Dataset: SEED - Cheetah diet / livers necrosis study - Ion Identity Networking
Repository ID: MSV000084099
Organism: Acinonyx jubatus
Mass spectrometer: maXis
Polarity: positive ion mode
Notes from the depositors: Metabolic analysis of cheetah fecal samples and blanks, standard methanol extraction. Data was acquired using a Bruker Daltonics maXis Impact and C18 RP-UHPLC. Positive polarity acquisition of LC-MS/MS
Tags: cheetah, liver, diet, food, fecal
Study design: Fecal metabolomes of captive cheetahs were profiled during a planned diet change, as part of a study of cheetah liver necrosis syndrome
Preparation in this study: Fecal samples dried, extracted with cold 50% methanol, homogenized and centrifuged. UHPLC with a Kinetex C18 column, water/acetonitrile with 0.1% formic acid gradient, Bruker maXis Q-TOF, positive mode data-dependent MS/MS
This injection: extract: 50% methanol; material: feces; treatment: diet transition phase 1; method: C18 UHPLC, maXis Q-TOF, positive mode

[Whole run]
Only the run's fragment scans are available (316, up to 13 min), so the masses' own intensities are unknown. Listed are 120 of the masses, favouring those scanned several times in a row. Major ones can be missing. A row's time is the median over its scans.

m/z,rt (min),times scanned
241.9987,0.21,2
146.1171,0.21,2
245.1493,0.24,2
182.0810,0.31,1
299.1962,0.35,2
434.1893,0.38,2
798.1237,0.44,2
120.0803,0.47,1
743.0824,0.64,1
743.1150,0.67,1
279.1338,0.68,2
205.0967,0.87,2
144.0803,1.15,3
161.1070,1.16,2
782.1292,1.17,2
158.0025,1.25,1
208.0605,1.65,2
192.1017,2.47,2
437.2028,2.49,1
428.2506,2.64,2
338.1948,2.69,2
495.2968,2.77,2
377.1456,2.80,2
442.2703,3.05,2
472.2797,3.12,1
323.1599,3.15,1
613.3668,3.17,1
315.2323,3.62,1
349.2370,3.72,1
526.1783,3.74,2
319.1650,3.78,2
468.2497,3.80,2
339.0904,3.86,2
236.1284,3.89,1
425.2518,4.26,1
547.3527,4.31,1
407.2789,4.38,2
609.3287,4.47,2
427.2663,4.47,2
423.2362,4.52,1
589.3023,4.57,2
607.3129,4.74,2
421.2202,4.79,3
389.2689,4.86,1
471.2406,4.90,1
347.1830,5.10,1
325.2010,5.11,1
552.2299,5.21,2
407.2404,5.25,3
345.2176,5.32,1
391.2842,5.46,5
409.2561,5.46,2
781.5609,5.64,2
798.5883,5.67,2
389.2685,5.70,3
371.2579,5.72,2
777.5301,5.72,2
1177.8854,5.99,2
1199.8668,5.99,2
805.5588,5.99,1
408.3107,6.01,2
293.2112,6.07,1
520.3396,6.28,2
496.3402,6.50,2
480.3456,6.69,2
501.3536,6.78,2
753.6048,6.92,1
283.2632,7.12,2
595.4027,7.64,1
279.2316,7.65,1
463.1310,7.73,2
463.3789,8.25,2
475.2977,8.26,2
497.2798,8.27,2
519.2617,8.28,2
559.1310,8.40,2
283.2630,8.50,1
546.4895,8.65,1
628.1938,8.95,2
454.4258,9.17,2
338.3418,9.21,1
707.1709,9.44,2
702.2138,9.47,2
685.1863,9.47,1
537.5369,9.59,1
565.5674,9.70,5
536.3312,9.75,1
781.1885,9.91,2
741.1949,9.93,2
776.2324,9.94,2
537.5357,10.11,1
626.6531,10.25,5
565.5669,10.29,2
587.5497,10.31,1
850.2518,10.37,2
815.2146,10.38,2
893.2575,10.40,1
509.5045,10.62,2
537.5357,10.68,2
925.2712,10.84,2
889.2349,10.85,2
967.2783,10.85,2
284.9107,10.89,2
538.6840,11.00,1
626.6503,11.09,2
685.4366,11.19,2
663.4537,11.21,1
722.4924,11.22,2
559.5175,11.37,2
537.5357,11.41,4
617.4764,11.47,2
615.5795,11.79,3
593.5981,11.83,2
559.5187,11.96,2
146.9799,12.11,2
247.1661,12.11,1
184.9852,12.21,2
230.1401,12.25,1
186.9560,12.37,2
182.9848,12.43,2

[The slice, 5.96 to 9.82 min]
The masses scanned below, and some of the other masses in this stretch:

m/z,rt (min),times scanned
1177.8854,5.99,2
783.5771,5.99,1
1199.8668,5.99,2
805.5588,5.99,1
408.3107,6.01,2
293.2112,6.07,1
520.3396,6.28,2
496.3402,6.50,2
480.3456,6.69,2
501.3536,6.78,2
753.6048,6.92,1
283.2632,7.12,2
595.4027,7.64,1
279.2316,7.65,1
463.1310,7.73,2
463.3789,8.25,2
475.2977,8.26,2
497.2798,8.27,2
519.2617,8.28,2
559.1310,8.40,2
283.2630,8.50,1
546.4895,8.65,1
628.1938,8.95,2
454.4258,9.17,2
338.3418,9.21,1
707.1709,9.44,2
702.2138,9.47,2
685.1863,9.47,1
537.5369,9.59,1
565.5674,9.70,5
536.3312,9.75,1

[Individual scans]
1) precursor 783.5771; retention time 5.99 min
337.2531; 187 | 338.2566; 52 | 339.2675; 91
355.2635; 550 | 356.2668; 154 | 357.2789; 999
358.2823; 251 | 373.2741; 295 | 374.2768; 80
[M+H]+ of C48H78O8; a weak lead is CC(CCC(=O)O)C1CCC2C3C(O)CC4CC(OC(=O)CCC(C)C5CCC6C7C(O)CC8CC(O)CCC8(C)C7CC(O)C56C)CCC4(C)C3CCC12C or something close to it.
Chance of each structure for C48H78O8 [M+H]+:
  CC(CCC(=O)O)C1CCC2C3C(O)CC4CC(OC(=O)CCC(C)C5CCC6C7C(O)CC8CC(O)CCC8(C)C7CC(O)C56C)CCC4(C)C3CCC12C, p=38%
  CC(CCC(=O)OC1CCC2(C)C(C1)CC(O)C1C2CC(O)C2(C)C(C(C)CCC(=O)O)CCC12)C1CCC2C3CCC4CC(O)CCC4(C)C3CC(O)C12C, p=10%
  CC(CCC(=O)OC1CCC2(C)C(C1)CC(O)C1C2CC(O)C2(C)C(C(C)CCC(=O)O)CCC12)C1CCC2C3C(O)CC4CC(O)CCC4(C)C3CCC12C, p=7%
  something else, p=45%

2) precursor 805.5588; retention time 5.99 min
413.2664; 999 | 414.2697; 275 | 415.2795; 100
Comes out with scan 1, and the two masses fit one molecule, C48H78O8, as [M+H]+ there and [M+Na]+ here. [M+Na]+ of C48H78O8; a weak lead is CC(CCC(=O)O)C1CCC2C3C(O)CC4CC(OC(=O)CCC(C)C5CCC6C7C(O)CC8CC(O)CCC8(C)C7CC(O)C56C)CCC4(C)C3CCC12C or something close to it. This ion alone may not settle the call.

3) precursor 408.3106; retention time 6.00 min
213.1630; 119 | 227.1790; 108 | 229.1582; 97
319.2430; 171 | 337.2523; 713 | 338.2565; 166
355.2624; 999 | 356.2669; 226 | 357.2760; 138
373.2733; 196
[M+NH4]+ of C24H38O4; a weak lead is 7alpha-hydroxy-3-oxo-5beta-cholan-24-oate, CC(CCC(=O)O)C1CCC2C3C(O)CC4CC(=O)CCC4(C)C3CCC12C or something close to it. Class: Steroids and steroid derivatives.
Chance of each structure for C24H38O4 [M+NH4]+:
  7alpha-hydroxy-3-oxo-5beta-cholan-24-oate, CC(CCC(=O)O)C1CCC2C3C(O)CC4CC(=O)CCC4(C)C3CCC12C, p=41%
  12alpha-hydroxy-3-oxo-5beta-cholan-24-oate, CC(CCC(=O)O)C1CCC2C3CCC4CC(=O)CCC4(C)C3CC(O)C12C, p=24%
  3beta-Hydroxy-11-oxo-5beta-cholan-24-oic Acid, CC(CCC(=O)O)C1CCC2C3CCC4CC(O)CCC4(C)C3C(=O)CC12C, p=6%
  CC(CCC(=O)O)C1CCC2C3CC(=O)C4CC(O)CCC4(C)C3CCC12C, p=5%
  something else, p=24%

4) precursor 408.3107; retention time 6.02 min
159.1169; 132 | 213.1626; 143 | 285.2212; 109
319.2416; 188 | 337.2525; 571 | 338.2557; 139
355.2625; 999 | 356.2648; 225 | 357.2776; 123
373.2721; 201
[M+NH4]+ of C24H38O4; a weak lead is 7alpha-hydroxy-3-oxo-5beta-cholan-24-oate, CC(CCC(=O)O)C1CCC2C3C(O)CC4CC(=O)CCC4(C)C3CCC12C or something close to it. Class: Steroids and steroid derivatives.
Chance of each structure for C24H38O4 [M+NH4]+:
  7alpha-hydroxy-3-oxo-5beta-cholan-24-oate, CC(CCC(=O)O)C1CCC2C3C(O)CC4CC(=O)CCC4(C)C3CCC12C, p=41%
  12alpha-hydroxy-3-oxo-5beta-cholan-24-oate, CC(CCC(=O)O)C1CCC2C3CCC4CC(=O)CCC4(C)C3CC(O)C12C, p=24%
  3beta-Hydroxy-11-oxo-5beta-cholan-24-oic Acid, CC(CCC(=O)O)C1CCC2C3CCC4CC(O)CCC4(C)C3C(=O)CC12C, p=6%
  CC(CCC(=O)O)C1CCC2C3CC(=O)C4CC(O)CCC4(C)C3CCC12C, p=5%
  something else, p=24%

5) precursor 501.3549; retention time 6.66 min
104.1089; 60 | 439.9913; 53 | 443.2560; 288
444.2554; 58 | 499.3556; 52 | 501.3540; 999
The ion is C29H50NaO5+. This ion alone may not settle the call.

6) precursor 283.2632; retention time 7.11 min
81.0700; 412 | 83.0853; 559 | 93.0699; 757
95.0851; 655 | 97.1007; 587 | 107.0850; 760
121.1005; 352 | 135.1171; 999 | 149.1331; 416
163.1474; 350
C18H35O2+; most likely C18H34O2 as [M+H]+. No structure assigned. Class: Fatty Acyls.

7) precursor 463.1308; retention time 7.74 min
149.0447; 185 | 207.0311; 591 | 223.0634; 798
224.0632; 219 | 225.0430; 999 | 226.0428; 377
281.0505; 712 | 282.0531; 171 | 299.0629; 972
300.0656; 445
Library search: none. No formula scored well.

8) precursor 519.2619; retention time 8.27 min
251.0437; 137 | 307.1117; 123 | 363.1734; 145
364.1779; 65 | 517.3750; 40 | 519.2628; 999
Tentative composition C32H36N2NaO3+. This ion alone may not settle the call.

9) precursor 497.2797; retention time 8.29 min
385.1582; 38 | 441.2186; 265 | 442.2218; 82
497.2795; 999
Tentative composition C28H43NaO4P+. This ion alone may not settle the call.

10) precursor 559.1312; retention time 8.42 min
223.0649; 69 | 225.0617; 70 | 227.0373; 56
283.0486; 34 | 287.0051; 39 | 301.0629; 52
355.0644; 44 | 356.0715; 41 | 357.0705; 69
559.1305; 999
Likely siloxane background ion. This scan alone may not settle the call.

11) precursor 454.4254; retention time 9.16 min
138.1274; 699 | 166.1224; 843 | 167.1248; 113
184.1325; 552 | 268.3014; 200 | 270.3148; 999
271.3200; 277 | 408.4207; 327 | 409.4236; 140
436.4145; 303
[M+H]+ of C28H55NO3; a weak lead is 10-(octadecylamino)-10-oxodecanoic acid, CCCCCCCCCCCCCCCCCCNC(=O)CCCCCCCCC(=O)O or something close to it. Class: Fatty Acyls.

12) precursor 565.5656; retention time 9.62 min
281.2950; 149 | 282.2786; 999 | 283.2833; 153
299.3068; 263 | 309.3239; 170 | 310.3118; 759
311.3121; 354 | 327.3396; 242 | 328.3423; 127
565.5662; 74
Tentative composition C36H73N2O2+. This spectrum alone may not be enough to confirm it.

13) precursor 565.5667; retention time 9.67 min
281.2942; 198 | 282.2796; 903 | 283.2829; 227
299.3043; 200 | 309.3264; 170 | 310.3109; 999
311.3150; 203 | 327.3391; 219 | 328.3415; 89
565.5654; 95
[M+H]+ of C36H72N2O2; probably N-[2-(hexadecanoylamino)ethyl]octadecanamide, CCCCCCCCCCCCCCCCCC(=O)NCCNC(=O)CCCCCCCCCCCCCCC or a near isomer. Class: Fatty Acyls.

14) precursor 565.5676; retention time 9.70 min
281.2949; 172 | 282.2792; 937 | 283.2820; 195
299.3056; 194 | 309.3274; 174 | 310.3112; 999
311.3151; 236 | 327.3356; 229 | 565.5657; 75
[M+H]+ of C36H72N2O2; probably N-[2-(hexadecanoylamino)ethyl]octadecanamide, CCCCCCCCCCCCCCCCCC(=O)NCCNC(=O)CCCCCCCCCCCCCCC or a near isomer. Class: Fatty Acyls.

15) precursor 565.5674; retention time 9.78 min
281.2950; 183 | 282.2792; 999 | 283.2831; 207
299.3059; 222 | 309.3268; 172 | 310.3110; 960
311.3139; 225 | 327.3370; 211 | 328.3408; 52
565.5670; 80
[M+H]+ of C36H72N2O2; probably N-[2-(hexadecanoylamino)ethyl]octadecanamide, CCCCCCCCCCCCCCCCCC(=O)NCCNC(=O)CCCCCCCCCCCCCCC or a near isomer. Class: Fatty Acyls.

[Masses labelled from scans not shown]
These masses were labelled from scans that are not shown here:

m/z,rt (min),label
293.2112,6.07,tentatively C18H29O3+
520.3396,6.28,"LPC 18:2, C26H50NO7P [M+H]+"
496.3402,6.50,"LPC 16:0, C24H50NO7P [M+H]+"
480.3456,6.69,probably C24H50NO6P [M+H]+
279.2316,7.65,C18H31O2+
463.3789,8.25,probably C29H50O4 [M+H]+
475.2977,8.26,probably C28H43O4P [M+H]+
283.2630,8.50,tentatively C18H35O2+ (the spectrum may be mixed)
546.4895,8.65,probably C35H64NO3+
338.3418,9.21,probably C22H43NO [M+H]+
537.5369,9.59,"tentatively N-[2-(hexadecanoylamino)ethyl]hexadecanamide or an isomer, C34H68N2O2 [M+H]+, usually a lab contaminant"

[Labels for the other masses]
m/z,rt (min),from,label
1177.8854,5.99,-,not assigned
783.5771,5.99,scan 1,"tentatively CC(CCC(=O)O)C1CCC2C3C(O)CC4CC(OC(=O)CCC(C)C5CCC6C7C(O)CC8CC(O)CCC8(C)C7CC(O)C56C)CCC4(C)C3CCC12C or an isomer, C48H78O8 [M+H]+"
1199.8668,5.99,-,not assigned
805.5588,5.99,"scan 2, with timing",probably [M+Na]+ of the molecule that gives 783.5771 (C48H78O8)
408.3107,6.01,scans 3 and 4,"tentatively 7alpha-hydroxy-3-oxo-5beta-cholan-24-oate or an isomer, C24H38O4 [M+NH4]+"
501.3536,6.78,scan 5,probably C29H50NaO5+
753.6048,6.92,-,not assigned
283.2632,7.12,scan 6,probably C18H34O2 [M+H]+
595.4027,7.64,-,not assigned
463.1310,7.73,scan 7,not assigned
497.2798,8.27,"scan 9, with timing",probably [M+Na]+ of the molecule that gives 475.2977 (C28H43O4P)
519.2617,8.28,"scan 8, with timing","tentatively C32H36N2NaO3+, though it may just be [M+2Na-H]+ of the molecule that gives 475.2977 (C28H43O4P)"
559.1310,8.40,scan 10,probably a siloxane background ion
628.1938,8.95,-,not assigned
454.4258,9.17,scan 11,"tentatively 10-(octadecylamino)-10-oxodecanoic acid or an isomer, C28H55NO3 [M+H]+, usually a lab contaminant"
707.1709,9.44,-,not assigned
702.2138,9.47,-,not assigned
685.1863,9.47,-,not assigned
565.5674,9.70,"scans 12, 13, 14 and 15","likely N-[2-(hexadecanoylamino)ethyl]octadecanamide or an isomer, C36H72N2O2 [M+H]+, usually a lab contaminant"
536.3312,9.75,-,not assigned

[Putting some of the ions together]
- At 5.99 min, 2 masses probably come from one molecule, tentatively CC(CCC(=O)O)C1CCC2C3C(O)CC4CC(OC(=O)CCC(C)C5CCC6C7C(O)CC8CC(O)CCC8(C)C7CC(O)C56C)CCC4(C)C3CCC12C or an isomer (C48H78O8): 783.5771 [M+H]+ and 805.5588 [M+Na]+.
- At 8.26 min, 2 masses probably come from one molecule, C28H43O4P: 475.2977 [M+H]+ and 497.2798 [M+Na]+.